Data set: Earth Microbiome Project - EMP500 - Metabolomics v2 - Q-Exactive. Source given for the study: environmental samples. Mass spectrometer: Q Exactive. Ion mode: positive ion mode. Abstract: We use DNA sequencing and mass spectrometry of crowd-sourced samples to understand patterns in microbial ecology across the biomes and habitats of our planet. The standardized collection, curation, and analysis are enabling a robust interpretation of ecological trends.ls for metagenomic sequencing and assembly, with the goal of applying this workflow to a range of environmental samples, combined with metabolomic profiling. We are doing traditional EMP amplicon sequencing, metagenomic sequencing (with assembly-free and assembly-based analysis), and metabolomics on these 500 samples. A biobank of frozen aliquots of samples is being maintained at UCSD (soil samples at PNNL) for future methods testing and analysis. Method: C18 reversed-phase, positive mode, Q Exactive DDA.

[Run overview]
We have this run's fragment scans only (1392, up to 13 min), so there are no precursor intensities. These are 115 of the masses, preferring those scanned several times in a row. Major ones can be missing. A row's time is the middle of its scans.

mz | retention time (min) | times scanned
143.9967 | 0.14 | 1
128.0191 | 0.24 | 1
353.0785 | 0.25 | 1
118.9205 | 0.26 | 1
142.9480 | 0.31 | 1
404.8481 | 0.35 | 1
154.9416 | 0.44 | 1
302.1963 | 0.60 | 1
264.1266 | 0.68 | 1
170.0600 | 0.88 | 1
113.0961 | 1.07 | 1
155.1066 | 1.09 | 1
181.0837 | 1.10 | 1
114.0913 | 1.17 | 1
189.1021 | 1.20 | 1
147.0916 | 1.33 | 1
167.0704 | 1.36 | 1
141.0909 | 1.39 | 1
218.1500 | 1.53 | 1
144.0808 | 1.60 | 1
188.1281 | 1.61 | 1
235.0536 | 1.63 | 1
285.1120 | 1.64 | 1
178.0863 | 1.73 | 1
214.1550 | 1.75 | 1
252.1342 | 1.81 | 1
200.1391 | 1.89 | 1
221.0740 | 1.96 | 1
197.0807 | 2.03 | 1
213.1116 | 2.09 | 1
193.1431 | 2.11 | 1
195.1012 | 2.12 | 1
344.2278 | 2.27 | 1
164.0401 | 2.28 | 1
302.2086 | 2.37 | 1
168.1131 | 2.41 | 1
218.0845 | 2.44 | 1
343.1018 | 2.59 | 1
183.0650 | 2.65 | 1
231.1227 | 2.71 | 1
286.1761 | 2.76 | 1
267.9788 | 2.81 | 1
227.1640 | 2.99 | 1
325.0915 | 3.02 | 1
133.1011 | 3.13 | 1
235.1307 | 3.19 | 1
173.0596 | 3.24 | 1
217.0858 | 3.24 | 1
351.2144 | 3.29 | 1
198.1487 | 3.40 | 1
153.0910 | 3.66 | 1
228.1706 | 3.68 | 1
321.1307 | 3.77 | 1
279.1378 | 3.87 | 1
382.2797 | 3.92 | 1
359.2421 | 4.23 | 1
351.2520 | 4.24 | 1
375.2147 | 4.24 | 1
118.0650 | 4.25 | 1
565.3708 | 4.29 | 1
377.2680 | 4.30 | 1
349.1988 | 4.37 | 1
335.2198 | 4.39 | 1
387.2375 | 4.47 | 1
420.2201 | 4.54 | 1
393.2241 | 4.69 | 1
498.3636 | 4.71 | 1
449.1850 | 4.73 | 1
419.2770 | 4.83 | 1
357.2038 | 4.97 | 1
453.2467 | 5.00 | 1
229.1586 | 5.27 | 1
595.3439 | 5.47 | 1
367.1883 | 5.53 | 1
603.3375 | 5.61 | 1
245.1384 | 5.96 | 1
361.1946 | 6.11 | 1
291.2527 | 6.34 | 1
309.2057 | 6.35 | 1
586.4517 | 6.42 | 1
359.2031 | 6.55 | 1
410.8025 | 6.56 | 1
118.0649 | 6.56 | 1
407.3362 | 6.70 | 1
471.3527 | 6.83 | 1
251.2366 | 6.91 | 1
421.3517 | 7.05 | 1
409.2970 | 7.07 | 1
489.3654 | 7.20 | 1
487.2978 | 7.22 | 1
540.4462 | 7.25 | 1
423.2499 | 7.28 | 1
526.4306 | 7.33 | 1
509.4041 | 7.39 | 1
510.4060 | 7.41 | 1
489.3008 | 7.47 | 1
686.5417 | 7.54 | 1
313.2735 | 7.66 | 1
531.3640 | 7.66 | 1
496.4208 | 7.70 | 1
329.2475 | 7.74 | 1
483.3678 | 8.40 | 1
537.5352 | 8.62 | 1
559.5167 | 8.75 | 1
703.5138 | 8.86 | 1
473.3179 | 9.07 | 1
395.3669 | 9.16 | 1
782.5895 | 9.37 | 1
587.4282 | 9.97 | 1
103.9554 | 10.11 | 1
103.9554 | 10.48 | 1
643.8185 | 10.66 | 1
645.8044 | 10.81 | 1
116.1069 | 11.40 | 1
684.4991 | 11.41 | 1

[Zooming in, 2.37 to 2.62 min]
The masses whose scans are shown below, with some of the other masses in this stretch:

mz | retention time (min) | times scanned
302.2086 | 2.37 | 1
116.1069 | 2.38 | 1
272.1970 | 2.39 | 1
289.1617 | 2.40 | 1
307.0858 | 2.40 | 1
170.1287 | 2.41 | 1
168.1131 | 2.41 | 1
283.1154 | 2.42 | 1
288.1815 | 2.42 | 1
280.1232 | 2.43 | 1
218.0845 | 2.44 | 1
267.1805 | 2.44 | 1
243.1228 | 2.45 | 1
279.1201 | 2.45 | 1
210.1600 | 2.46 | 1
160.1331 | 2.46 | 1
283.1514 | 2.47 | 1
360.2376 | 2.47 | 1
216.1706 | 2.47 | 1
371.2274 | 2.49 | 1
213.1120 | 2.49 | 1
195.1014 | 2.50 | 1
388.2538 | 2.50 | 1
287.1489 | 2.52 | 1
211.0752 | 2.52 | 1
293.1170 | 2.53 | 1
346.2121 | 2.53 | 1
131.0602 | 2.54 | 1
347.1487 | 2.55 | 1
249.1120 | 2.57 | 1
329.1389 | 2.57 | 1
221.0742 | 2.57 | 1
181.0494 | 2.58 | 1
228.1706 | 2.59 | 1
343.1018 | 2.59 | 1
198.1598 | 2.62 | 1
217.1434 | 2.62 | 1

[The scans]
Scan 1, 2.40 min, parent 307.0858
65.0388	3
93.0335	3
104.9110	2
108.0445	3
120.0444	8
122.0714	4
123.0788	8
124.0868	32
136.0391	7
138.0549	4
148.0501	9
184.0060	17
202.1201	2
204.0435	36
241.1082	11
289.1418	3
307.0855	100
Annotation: [M+H]+ of C13H14N4O3S, probably Cc1cc(C)nc(NS(=O)(=O)c2ccc(NC=O)cc2)n1. Class: Benzene and substituted derivatives.
Peaks: m/z 307.0855 precursor; m/z 241.1082 C13H13N4O+; m/z 204.0435 C6H10N3O3S+; m/z 184.0060 C7H6NO3S+ (*S(=O)(=O)c1ccc(NC=O)cc1); m/z 148.0501 C7H6N3O+; m/z 138.0549 C7H8NO2+; m/z 136.0391 C7H6NO2+; m/z 124.0868 C6H10N3+ (*Nc1nc(C)cc(C)n1); m/z 123.0788 C6H9N3+•; m/z 122.0714 C6H8N3+ (*Nc1nc(C)cc(C)n1); m/z 120.0444 C7H6NO+ (*c1ccc(NC=O)cc1); m/z 108.0445 C6H6NO+; m/z 93.0335 C6H5O+; m/z 65.0388 C5H5+
Ranked candidates for C13H14N4O3S [M+H]+: Cc1cc(C)nc(NS(=O)(=O)c2ccc(NC=O)cc2)n1: 0.73; not listed: 0.27

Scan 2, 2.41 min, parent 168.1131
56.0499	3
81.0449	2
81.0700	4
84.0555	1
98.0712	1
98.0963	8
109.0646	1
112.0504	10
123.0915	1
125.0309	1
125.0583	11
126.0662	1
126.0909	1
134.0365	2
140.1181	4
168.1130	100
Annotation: Likely formula C8H13N3O ([M+H]+, ion C8H14N3O+).
Peaks: m/z 168.1130 precursor; m/z 140.1181 C7H14N3+; m/z 126.0909 C7H12NO+; m/z 126.0662 C5H8N3O+; m/z 125.0583 C5H7N3O+•; m/z 123.0915 C7H11N2+; m/z 112.0504 C4H6N3O+; m/z 109.0646 C7H9O+; m/z 98.0963 C6H12N+; m/z 98.0712 C4H8N3+; m/z 84.0555 C3H6N3+; m/z 81.0700 C6H9+; m/z 81.0449 C4H5N2+; m/z 56.0499 C3H6N+
Ranked candidates for C8H13N3O [M+H]+: CCCCC=C1N=C(N)NC1=O (in silico): 0.18; CC(C)CC=C1N=C(N)NC1=O (in silico): 0.05; not listed: 0.77

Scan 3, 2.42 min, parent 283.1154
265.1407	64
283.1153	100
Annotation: Best ion formula, uncertain: C12H20NaO6+. A better scan would help confirm this.

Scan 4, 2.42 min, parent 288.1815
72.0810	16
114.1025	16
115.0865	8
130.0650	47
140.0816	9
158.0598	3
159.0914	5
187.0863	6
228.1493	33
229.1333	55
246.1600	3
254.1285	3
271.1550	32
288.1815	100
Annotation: Likely formula C15H21N5O ([M+H]+, ion C15H22N5O+). Class: Indoles and derivatives.
Peaks: m/z 288.1815 precursor; m/z 271.1550 C15H19N4O+; m/z 246.1600 C14H20N3O+; m/z 229.1333 C14H17N2O+; m/z 228.1493 C14H18N3+; m/z 187.0863 C11H11N2O+; m/z 159.0914 C10H11N2+; m/z 158.0598 C10H8NO+; m/z 140.0816 C6H10N3O+; m/z 130.0650 C9H8N+; m/z 115.0865 C5H11N2O+; m/z 114.1025 C5H12N3+; m/z 72.0810 C4H10N+
Ranked candidates for C15H21N5O [M+H]+: NC(N)=NCCCCNC(=O)Cc1c[nH]c2ccccc12: 0.48; not listed: 0.52

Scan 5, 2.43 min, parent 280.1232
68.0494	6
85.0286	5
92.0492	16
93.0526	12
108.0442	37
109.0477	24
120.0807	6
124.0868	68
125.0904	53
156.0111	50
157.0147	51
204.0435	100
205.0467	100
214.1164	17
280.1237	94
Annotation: Small ions: 124.0868 C6H10N3+, 85.0286 C4H5O2+, 68.0494 C4H6N+. No formula scored well. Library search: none.

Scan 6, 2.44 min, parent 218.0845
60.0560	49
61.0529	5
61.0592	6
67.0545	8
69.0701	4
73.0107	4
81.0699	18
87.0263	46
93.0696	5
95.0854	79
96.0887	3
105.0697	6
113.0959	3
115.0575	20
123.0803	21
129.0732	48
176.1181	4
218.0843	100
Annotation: Ion formula C9H16NO3S+; adduct and structure open.
Peaks: m/z 218.0843 precursor; m/z 129.0732 C7H13S+; m/z 123.0803 C8H11O+; m/z 115.0575 C6H11S+; m/z 113.0959 C7H13O+; m/z 105.0697 C8H9+; m/z 95.0854 C7H11+; m/z 93.0696 C7H9+; m/z 87.0263 C4H7S+; m/z 81.0699 C6H9+; m/z 73.0107 C3H5S+; m/z 69.0701 C5H9+; m/z 67.0545 C5H7+

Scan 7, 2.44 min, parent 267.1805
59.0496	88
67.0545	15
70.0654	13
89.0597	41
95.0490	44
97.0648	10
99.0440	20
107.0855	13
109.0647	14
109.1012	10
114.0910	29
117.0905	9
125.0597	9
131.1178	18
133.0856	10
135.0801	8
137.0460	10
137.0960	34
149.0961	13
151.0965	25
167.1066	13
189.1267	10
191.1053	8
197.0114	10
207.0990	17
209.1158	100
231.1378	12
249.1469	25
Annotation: Small ions: 151.0965 C6H15O4+, 137.0460 C5H5N4O+, 133.0856 C6H13O3+, 131.1178 C6H15N2O+, 117.0905 C6H13O2+, 114.0910 C6H12NO+, 89.0597 C4H9O2+, 70.0654 C4H8N+, 67.0545 C5H7+, 59.0496 C3H7O+. Possible markers: 89.0597 (polyethylene glycol unit). No formula scored well. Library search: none.

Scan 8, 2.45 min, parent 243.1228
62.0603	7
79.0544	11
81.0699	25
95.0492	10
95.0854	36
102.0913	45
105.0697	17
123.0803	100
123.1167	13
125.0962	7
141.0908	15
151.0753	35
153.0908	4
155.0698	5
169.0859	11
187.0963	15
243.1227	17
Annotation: Ion formula C12H19O5+; adduct and structure open.
Peaks: m/z 243.1227 precursor; m/z 187.0963 C9H15O4+; m/z 169.0859 C9H13O3+; m/z 155.0698 C8H11O3+; m/z 153.0908 C9H13O2+; m/z 151.0753 C9H11O2+; m/z 141.0908 C8H13O2+; m/z 125.0962 C8H13O+; m/z 123.1167 C9H15+; m/z 123.0803 C8H11O+; m/z 105.0697 C8H9+; m/z 95.0854 C7H11+; m/z 95.0492 C6H7O+; m/z 81.0699 C6H9+; m/z 79.0544 C6H7+

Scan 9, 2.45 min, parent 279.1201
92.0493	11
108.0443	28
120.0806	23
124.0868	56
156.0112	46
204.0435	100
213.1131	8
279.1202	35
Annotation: Small ions: 124.0868 C6H10N3+, 120.0806 C8H10N+, 108.0443 C6H6NO+, 92.0493 C6H6N+. Possible markers: 120.0806 (phenylalanine immonium). No formula scored well. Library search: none.

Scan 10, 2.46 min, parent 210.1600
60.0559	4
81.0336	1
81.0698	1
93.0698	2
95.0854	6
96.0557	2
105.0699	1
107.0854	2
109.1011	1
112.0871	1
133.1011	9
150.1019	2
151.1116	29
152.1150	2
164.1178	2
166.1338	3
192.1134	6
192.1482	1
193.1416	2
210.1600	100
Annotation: Likely formula C11H19N3O ([M+H]+, ion C11H20N3O+).
Peaks: m/z 210.1600 precursor; m/z 166.1338 C9H16N3+; m/z 164.1178 C9H14N3+; m/z 151.1116 C10H15O+; m/z 150.1019 C8H12N3+; m/z 133.1011 C10H13+; m/z 112.0871 C5H10N3+; m/z 109.1011 C8H13+; m/z 107.0854 C8H11+; m/z 105.0699 C8H9+; m/z 96.0557 C4H6N3+; m/z 95.0854 C7H11+; m/z 93.0698 C7H9+; m/z 81.0698 C6H9+; m/z 81.0336 C5H5O+

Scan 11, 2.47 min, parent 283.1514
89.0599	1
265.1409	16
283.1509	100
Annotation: Best ion formula, uncertain: C13H24NaO5+. A better scan would help confirm this.
Peaks: m/z 283.1509 precursor; m/z 265.1409 C13H22NaO4+; m/z 89.0599 C4H9O2+

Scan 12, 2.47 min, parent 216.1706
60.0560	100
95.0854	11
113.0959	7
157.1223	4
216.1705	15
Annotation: Best ion formula, uncertain: C10H22N3O2+.
Peaks: m/z 216.1705 precursor; m/z 157.1223 C9H17O2+; m/z 113.0959 C7H13O+; m/z 95.0854 C7H11+

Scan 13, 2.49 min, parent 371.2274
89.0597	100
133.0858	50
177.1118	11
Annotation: Ion formula C16H35O9+; adduct and structure open.
Peaks: m/z 177.1118 C8H17O4+; m/z 133.0858 C6H13O3+; m/z 89.0597 C4H9O2+

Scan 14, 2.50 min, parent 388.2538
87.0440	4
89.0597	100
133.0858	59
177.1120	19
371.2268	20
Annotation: Best structure, with high confidence: Octaethylene glycol, OCCOCCOCCOCCOCCOCCOCCOCCO (C16H34O9, [M+NH4]+).
Peaks: m/z 371.2268 C16H35O9+; m/z 177.1120 C8H17O4+ (*CCOCCOCCOCCO); m/z 133.0858 C6H13O3+ (*CCOCCOCCO); m/z 89.0597 C4H9O2+ (*CCOCCO); m/z 87.0440 C4H7O2+
Ranked candidates for C16H34O9 [M+NH4]+: Octaethylene glycol, OCCOCCOCCOCCOCCOCCOCCOCCO: 0.91; not listed: 0.09

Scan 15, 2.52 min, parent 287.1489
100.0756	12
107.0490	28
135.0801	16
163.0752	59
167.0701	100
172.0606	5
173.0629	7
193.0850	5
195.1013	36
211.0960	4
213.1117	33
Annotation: [M+H]+ of C14H22O6; best candidate, uncertain: COc1cc(CCCO)cc(OC)c1OC(CO)CO. Class: Benzene and substituted derivatives.
Peaks: m/z 213.1117 C11H17O4+; m/z 211.0960 C11H15O4+; m/z 195.1013 C11H15O3+; m/z 193.0850 C11H13O3+; m/z 167.0701 C9H11O3+; m/z 135.0801 C9H11O+; m/z 107.0490 C7H7O+
Ranked candidates for C14H22O6 [M+H]+: COc1cc(CCCO)cc(OC)c1OC(CO)CO: 0.67; not listed: 0.33

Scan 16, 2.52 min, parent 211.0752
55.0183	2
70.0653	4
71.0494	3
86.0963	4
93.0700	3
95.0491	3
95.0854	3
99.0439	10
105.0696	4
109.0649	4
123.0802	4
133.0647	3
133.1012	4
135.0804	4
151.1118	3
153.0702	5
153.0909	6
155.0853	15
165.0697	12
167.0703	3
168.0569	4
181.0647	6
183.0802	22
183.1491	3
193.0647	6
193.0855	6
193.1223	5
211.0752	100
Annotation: Level 4: C14H11O2+.
Peaks: m/z 211.0752 precursor; m/z 193.0647 C14H9O+; m/z 183.0802 C13H11O+; m/z 181.0647 C13H9O+; m/z 168.0569 C12H8O+•; m/z 165.0697 C13H9+; m/z 155.0853 C12H11+; m/z 153.0702 C12H9+; m/z 95.0491 C6H7O+; m/z 55.0183 C3H3O+

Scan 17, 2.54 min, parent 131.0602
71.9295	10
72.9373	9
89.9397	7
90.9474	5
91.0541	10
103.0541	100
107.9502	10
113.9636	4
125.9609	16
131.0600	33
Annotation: Ion formula C8H7N2+; adduct and structure open.

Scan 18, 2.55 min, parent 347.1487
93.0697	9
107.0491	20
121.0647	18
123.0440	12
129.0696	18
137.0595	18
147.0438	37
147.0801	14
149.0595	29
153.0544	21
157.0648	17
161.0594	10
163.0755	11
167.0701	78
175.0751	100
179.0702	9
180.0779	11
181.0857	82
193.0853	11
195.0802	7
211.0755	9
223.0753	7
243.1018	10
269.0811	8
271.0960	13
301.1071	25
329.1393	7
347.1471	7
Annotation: Ion formula C19H23O6+; adduct and structure open.
Peaks: m/z 347.1471 precursor; m/z 301.1071 C17H17O5+; m/z 271.0960 C16H15O4+; m/z 269.0811 C16H13O4+; m/z 243.1018 C15H15O3+; m/z 211.0755 C14H11O2+; m/z 195.0802 C14H11O+; m/z 193.0853 C11H13O3+; m/z 181.0857 C10H13O3+; m/z 180.0779 C10H12O3+•; m/z 179.0702 C10H11O3+; m/z 175.0751 C11H11O2+; m/z 167.0701 C9H11O3+; m/z 163.0755 C10H11O2+; m/z 161.0594 C10H9O2+; m/z 157.0648 C11H9O+; m/z 153.0544 C8H9O3+; m/z 149.0595 C9H9O2+; m/z 147.0801 C10H11O+; m/z 147.0438 C9H7O2+; m/z 137.0595 C8H9O2+; m/z 129.0696 C10H9+; m/z 123.0440 C7H7O2+; m/z 121.0647 C8H9O+; m/z 107.0491 C7H7O+; m/z 93.0697 C7H9+

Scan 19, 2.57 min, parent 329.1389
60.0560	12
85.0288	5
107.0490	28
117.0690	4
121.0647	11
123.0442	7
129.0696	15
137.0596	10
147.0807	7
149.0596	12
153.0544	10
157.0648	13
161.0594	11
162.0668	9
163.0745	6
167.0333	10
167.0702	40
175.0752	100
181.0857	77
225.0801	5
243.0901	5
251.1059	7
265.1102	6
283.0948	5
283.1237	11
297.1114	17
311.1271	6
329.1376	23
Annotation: Ion formula C19H21O5+; adduct and structure open.
Peaks: m/z 329.1376 precursor; m/z 311.1271 C19H19O4+; m/z 297.1114 C18H17O4+; m/z 251.1059 C17H15O2+; m/z 181.0857 C10H13O3+; m/z 175.0752 C11H11O2+; m/z 167.0702 C9H11O3+; m/z 167.0333 C8H7O4+; m/z 163.0745 C10H11O2+; m/z 161.0594 C10H9O2+; m/z 157.0648 C11H9O+; m/z 153.0544 C8H9O3+; m/z 149.0596 C9H9O2+; m/z 147.0807 C10H11O+; m/z 137.0596 C8H9O2+; m/z 129.0696 C10H9+; m/z 123.0442 C7H7O2+; m/z 121.0647 C8H9O+; m/z 117.0690 C9H9+; m/z 107.0490 C7H7O+; m/z 85.0288 C4H5O2+

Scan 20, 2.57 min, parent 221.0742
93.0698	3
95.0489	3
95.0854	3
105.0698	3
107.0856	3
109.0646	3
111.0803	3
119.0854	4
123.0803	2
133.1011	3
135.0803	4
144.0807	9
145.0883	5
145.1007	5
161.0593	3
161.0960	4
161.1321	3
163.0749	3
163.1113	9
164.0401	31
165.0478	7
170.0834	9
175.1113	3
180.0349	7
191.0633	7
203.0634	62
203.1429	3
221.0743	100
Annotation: Likely formula C11H12N2OS ([M+H]+, ion C11H13N2OS+). A better scan would help confirm this.
Peaks: m/z 221.0743 precursor; m/z 203.0634 C11H11N2S+; m/z 191.0633 C10H11N2S+; m/z 180.0349 C8H8N2OS+•; m/z 170.0834 C11H10N2+•; m/z 165.0478 C8H9N2S+; m/z 164.0401 C8H8N2S+•; m/z 161.0960 C11H13O+; m/z 145.1007 C11H13+; m/z 144.0807 C10H10N+; m/z 135.0803 C9H11O+; m/z 133.1011 C10H13+; m/z 123.0803 C8H11O+; m/z 119.0854 C9H11+; m/z 111.0803 C7H11O+; m/z 109.0646 C7H9O+; m/z 107.0856 C8H11+; m/z 105.0698 C8H9+; m/z 95.0854 C7H11+; m/z 95.0489 C6H7O+; m/z 93.0698 C7H9+
Ranked candidates for C11H12N2OS [M+H]+: 1-(1-methylbenzimidazol-2-yl)sulfanylpropan-2-one, CC(=O)CSc1nc2ccccc2n1C: 0.06; 1-[(6-methyl-1H-benzimidazol-2-yl)sulfanyl]propan-2-one, CC(=O)CSc1nc2ccc(C)cc2[nH]1: 0.05; not listed: 0.89

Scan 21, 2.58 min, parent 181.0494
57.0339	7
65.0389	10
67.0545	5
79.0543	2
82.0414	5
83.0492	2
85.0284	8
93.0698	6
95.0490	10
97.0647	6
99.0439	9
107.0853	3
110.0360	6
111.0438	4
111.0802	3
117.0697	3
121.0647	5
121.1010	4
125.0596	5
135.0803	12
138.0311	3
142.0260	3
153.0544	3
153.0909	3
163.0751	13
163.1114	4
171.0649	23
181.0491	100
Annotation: Ion formula C9H9O4+; adduct and structure open. Possibly formed in the source.
Peaks: m/z 181.0491 precursor; m/z 153.0544 C8H9O3+; m/z 142.0260 C6H6O4+•; m/z 138.0311 C7H6O3+•; m/z 125.0596 C7H9O2+; m/z 111.0438 C6H7O2+; m/z 110.0360 C6H6O2+•; m/z 99.0439 C5H7O2+; m/z 97.0647 C6H9O+; m/z 95.0490 C6H7O+; m/z 93.0698 C7H9+; m/z 85.0284 C4H5O2+; m/z 83.0492 C5H7O+; m/z 79.0543 C6H7+; m/z 67.0545 C5H7+; m/z 65.0389 C5H5+; m/z 57.0339 C3H5O+

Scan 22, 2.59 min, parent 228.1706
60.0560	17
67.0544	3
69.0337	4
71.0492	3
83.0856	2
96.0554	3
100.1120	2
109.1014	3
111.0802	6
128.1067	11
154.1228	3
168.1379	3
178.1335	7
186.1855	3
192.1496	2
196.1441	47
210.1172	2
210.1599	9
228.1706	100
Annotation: Likely formula C11H21N3O2 ([M+H]+, ion C11H22N3O2+).
Peaks: m/z 228.1706 precursor; m/z 210.1599 C11H20N3O+; m/z 196.1441 C10H18N3O+; m/z 192.1496 C11H18N3+; m/z 178.1335 C10H16N3+; m/z 168.1379 C10H18NO+; m/z 154.1228 C9H16NO+; m/z 128.1067 C7H14NO+; m/z 111.0802 C7H11O+; m/z 109.1014 C8H13+; m/z 100.1120 C6H14N+; m/z 96.0554 C4H6N3+; m/z 83.0856 C6H11+; m/z 71.0492 C4H7O+; m/z 69.0337 C4H5O+; m/z 67.0544 C5H7+

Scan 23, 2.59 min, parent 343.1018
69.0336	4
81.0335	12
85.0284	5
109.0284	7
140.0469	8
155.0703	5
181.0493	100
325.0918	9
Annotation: Level 3: related to the [M+H-H2O]+ ion of Glucopyranose, 1-O-[(2E)-3-(2-hydroxyphenyl)-1-oxo-2-propen-1-yl]-, O=C(C=Cc1ccccc1O)OC1OC(CO)C(O)C(O)C1O, with +H2O2 (+34.0055 Da). (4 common, 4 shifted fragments) That gives C15H19O9+. Treat the relationship as a lead only.
Peaks: m/z 325.0918 C15H17O8+; m/z 181.0493 C9H9O4+; m/z 109.0284 C6H5O2+; m/z 85.0284 C4H5O2+; m/z 81.0335 C5H5O+; m/z 69.0336 C4H5O+

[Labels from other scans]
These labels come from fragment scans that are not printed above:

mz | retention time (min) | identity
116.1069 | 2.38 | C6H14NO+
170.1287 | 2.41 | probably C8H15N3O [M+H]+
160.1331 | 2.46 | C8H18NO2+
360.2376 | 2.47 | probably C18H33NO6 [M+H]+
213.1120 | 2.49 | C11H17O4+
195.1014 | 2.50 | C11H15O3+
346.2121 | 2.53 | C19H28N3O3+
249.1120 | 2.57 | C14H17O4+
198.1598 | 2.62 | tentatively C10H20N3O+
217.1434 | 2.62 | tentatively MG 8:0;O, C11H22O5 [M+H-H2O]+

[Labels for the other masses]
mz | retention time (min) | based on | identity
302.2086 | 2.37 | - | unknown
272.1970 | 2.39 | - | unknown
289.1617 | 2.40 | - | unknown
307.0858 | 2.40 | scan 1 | likely Cc1cc(C)nc(NS(=O)(=O)c2ccc(NC=O)cc2)n1, C13H14N4O3S [M+H]+
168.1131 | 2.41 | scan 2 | probably C8H13N3O [M+H]+
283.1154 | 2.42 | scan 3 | tentatively C12H20NaO6+
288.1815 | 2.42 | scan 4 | probably C15H21N5O [M+H]+
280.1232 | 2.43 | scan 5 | unknown
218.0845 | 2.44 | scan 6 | C9H16NO3S+
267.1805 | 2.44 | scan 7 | unknown
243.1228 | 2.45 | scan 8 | C12H19O5+
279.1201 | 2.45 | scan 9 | unknown
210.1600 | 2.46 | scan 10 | probably C11H19N3O [M+H]+
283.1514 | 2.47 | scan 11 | tentatively C13H24NaO5+
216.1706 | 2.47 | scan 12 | tentatively C10H22N3O2+
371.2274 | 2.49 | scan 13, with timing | probably [M+H]+ of the molecule that gives 388.2538 (Octaethylene glycol), usually a lab contaminant
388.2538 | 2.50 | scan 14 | Octaethylene glycol, C16H34O9 [M+NH4]+, usually a lab contaminant
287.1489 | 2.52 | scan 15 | tentatively COc1cc(CCCO)cc(OC)c1OC(CO)CO, C14H22O6 [M+H]+
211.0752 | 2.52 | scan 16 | C14H11O2+
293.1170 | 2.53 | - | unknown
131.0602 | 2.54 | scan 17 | probably C8H7N2+
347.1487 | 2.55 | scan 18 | C19H23O6+
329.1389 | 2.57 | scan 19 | C19H21O5+
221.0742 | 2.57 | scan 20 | probably C11H12N2OS [M+H]+
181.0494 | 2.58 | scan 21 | C9H9O4+
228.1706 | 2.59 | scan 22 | probably C11H21N3O2 [M+H]+
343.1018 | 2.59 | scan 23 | C15H19O9+

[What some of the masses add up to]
- At 2.50 min, 2 masses probably come from one molecule, Octaethylene glycol (C16H34O9), usually a lab contaminant: 388.2538 [M+NH4]+ and 371.2274 [M+H]+.